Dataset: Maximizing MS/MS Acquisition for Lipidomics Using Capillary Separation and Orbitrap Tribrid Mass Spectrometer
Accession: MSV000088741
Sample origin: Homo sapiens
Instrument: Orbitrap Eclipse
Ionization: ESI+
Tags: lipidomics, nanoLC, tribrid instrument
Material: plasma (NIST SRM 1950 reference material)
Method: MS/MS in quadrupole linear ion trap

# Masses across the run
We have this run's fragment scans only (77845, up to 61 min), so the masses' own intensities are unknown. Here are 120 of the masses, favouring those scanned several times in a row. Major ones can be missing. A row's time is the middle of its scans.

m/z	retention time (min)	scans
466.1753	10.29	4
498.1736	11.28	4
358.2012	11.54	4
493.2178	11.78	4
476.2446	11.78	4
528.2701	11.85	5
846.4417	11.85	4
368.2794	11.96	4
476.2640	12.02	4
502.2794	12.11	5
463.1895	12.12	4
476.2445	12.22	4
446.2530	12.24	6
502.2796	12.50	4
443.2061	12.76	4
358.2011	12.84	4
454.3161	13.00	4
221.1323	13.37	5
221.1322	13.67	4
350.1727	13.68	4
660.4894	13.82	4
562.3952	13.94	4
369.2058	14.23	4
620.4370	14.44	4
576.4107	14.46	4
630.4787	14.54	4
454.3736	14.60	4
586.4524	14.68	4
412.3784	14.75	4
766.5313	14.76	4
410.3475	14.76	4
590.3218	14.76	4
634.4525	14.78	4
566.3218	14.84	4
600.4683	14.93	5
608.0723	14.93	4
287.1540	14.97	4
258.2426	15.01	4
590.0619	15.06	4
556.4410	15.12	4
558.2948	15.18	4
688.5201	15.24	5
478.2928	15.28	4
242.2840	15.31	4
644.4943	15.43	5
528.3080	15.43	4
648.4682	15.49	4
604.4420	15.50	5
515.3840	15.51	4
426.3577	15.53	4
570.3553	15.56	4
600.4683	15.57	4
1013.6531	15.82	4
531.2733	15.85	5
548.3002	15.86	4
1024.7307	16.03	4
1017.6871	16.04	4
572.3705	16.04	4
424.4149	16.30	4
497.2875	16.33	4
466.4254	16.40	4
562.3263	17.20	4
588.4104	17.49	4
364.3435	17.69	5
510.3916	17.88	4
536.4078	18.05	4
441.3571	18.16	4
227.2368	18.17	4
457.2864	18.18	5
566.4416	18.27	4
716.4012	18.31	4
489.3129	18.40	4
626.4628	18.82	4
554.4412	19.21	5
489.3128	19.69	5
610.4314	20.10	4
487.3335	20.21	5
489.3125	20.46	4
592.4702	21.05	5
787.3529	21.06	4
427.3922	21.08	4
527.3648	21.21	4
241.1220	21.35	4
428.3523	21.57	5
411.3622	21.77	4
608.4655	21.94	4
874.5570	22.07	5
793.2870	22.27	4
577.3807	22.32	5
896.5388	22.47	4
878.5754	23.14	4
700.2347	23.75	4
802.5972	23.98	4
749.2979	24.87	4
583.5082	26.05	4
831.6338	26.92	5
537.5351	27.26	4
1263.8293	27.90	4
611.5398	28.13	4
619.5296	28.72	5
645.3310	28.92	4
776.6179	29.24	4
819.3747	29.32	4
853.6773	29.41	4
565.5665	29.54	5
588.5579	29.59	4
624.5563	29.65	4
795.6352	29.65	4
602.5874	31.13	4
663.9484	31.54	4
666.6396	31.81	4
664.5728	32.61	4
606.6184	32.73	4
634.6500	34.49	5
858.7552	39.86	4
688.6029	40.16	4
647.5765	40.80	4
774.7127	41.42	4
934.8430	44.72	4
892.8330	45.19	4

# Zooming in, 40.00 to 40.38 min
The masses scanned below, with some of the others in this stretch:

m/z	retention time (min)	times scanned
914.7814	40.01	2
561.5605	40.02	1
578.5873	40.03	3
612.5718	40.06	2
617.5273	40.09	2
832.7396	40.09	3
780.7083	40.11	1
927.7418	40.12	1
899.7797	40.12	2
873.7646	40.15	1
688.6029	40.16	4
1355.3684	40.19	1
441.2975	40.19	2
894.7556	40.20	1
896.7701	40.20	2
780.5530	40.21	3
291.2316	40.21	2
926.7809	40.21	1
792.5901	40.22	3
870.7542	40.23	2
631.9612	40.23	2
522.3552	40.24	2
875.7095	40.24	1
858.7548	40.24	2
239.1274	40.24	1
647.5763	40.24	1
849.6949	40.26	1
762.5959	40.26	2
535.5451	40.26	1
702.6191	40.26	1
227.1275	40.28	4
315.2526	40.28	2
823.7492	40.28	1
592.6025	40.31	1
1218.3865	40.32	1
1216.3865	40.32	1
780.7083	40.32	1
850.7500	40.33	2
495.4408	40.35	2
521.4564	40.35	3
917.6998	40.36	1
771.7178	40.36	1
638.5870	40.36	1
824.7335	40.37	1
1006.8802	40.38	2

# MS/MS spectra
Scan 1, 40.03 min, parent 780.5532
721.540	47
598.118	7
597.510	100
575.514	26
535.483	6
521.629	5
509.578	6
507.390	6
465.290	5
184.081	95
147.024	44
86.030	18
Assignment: Probably PC 34:2, C42H80NO8P, as [M+Na]+. Another ion of the same compound would help confirm this.
Peak formulas, by exact mass: 721.540: C42H76NO6P+•

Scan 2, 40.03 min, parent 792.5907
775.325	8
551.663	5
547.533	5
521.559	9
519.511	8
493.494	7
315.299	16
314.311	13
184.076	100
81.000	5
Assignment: Probably PC O-38:6, C46H82NO7P, as [M+H]+.
Peak formulas, by exact mass: 184.076: C12H10NO+; 519.511: C35H67O2+

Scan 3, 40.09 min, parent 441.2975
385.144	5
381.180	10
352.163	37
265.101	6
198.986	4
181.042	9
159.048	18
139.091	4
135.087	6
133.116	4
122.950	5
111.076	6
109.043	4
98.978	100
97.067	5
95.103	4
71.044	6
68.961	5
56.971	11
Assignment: Best ion formula, uncertain: C26H42NaO4+. Another ion of the same compound would help confirm this. Much of the strong signal is not assigned to this ion.

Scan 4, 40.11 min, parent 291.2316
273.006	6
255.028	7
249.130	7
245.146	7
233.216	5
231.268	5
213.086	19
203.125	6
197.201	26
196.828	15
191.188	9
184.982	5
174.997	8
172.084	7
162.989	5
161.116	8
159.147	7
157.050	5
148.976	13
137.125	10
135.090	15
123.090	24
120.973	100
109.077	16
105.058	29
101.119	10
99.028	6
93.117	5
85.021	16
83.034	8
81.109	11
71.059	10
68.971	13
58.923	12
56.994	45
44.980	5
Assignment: Best ion formula, uncertain: C19H31O2+. This scan alone may not settle the call. Much of the strong signal is not assigned to this ion.

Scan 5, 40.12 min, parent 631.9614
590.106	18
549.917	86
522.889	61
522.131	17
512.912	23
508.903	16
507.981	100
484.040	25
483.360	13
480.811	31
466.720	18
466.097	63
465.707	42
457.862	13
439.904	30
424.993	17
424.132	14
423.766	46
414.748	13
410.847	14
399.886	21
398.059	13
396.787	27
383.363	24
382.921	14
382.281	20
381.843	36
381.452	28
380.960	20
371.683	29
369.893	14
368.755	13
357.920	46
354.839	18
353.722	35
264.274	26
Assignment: Likely inorganic or metal-containing ion.

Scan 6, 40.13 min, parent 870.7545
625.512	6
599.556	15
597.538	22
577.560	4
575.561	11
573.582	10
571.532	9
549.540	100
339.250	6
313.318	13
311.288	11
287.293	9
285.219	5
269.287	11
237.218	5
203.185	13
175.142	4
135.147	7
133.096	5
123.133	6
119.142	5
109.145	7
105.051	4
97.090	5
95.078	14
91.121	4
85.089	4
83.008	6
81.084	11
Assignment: Ion formula C55H100NO6+; adduct and structure open.

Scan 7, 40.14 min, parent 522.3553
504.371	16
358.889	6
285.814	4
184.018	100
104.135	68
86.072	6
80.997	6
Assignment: Best ion formula, uncertain: C26H53NO7P+. This scan alone may not settle the call. Much of the strong signal is not assigned to this ion.

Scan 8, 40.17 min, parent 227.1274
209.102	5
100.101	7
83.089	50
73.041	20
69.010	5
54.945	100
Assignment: Ion formula C12H19O4+; adduct and structure open. This scan alone may not settle the call. Much of the strong signal is not assigned to this ion.

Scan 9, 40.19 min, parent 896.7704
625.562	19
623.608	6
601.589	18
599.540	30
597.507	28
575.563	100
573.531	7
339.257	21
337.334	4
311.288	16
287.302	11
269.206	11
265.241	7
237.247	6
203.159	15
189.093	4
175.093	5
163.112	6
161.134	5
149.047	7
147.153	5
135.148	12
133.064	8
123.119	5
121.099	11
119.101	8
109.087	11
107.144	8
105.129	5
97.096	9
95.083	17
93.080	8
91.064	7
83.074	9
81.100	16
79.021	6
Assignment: Ion formula C57H102NO6+; adduct and structure open.
Peak formulas, by exact mass: 133.064: C9H9O+; 163.112: C11H15O+; 597.507: C36H69O6+; 599.540: C40H71O3+; 601.589: C41H77O2+

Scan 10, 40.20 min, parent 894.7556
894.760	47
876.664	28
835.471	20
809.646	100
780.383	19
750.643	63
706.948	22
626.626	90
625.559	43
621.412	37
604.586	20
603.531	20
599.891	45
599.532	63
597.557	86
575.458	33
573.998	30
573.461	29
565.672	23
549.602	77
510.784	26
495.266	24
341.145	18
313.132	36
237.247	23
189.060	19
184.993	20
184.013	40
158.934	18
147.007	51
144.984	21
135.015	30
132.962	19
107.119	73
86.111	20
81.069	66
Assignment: Ion formula C57H100NO6+; adduct and structure open.

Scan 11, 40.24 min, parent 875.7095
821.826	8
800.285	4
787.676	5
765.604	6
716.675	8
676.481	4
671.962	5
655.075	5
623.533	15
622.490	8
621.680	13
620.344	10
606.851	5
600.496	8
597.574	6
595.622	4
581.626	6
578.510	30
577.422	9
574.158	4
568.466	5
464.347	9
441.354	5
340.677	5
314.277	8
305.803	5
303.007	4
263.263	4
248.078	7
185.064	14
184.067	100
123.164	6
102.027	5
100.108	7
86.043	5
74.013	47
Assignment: Best ion formula, uncertain: C55H96NaO6+. This scan alone may not settle the call. Much of the strong signal is not assigned to this ion.

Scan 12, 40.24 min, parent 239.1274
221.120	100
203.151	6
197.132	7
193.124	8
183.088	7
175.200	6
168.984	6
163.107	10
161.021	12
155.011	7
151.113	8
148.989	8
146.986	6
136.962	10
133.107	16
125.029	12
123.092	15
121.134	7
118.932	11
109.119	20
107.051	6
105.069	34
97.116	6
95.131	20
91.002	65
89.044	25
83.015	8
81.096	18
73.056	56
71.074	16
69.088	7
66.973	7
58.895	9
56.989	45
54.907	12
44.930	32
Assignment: No formula scored well. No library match.

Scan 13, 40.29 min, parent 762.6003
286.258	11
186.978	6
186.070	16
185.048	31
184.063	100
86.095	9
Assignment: Best ion formula, uncertain: C42H85NO8P+.

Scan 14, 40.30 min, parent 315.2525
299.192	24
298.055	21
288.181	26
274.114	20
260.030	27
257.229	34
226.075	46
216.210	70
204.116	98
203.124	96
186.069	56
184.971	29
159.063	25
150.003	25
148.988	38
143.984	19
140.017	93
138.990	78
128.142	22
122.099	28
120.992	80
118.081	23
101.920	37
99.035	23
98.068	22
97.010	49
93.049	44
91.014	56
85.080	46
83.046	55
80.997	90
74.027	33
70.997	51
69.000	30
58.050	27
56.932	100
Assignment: Best ion formula, uncertain: C18H35O4+. This scan alone may not settle the call. Much of the strong signal is not assigned to this ion.

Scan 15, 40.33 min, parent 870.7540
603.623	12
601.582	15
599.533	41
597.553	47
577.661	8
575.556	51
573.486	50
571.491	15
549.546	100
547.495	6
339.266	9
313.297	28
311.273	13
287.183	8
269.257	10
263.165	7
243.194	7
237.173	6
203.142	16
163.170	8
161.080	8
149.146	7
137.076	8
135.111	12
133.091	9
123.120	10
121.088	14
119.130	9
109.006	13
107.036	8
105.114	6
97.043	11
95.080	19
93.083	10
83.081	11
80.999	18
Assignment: Ion formula C55H100NO6+; adduct and structure open.

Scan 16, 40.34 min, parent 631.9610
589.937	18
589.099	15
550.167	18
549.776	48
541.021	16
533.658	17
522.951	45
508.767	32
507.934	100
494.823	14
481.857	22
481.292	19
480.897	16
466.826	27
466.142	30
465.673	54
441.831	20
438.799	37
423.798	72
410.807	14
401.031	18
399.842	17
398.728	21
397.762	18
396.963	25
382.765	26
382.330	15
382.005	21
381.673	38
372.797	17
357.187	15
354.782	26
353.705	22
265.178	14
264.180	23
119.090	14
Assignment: Likely inorganic or metal-containing ion.

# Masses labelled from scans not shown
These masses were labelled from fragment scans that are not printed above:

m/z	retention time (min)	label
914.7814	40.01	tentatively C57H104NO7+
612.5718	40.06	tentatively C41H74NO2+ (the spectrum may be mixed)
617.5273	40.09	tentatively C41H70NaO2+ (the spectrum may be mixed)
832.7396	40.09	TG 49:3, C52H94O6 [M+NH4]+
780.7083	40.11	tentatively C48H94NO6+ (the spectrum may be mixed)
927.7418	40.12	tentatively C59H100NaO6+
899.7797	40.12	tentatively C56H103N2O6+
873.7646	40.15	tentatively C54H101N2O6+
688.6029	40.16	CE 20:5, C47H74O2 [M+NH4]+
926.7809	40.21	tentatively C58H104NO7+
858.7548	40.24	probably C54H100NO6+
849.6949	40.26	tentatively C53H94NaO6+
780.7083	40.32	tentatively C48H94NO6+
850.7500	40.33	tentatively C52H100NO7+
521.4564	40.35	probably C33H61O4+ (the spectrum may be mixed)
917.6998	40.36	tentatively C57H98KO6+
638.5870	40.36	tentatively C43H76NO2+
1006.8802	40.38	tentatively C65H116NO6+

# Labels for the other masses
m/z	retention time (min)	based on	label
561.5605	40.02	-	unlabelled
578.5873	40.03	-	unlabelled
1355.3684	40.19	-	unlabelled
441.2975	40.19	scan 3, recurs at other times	tentatively C26H42NaO4+ (the spectrum may be mixed) (perhaps background, or a peak's tail)
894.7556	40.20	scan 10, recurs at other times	probably C57H100NO6+ (perhaps background, or a peak's tail)
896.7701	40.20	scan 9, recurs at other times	C57H102NO6+ (perhaps background, or a peak's tail)
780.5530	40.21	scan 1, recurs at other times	likely PC 34:2, C42H80NO8P [M+Na]+ (perhaps background, or a peak's tail)
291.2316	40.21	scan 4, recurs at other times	tentatively C19H31O2+ (the spectrum may be mixed) (perhaps background, or a peak's tail)
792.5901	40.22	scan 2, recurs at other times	likely PC O-38:6, C46H82NO7P [M+H]+ (perhaps background, or a peak's tail)
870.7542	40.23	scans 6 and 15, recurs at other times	probably C55H100NO6+ (perhaps background, or a peak's tail)
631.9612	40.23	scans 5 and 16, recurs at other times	probably an inorganic or metal-containing ion (perhaps background, or a peak's tail)
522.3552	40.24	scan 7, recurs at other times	tentatively C26H53NO7P+ (the spectrum may be mixed) (perhaps background, or a peak's tail)
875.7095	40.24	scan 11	tentatively C55H96NaO6+ (the spectrum may be mixed)
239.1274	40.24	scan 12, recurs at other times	unlabelled (perhaps background, or a peak's tail)
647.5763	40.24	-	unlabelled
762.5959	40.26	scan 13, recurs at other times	tentatively C42H85NO8P+ (perhaps background, or a peak's tail)
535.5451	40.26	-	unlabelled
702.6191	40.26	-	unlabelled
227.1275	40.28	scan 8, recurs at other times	probably C12H19O4+ (the spectrum may be mixed) (perhaps background, or a peak's tail)
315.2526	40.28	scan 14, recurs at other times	tentatively C18H35O4+ (the spectrum may be mixed) (perhaps background, or a peak's tail)
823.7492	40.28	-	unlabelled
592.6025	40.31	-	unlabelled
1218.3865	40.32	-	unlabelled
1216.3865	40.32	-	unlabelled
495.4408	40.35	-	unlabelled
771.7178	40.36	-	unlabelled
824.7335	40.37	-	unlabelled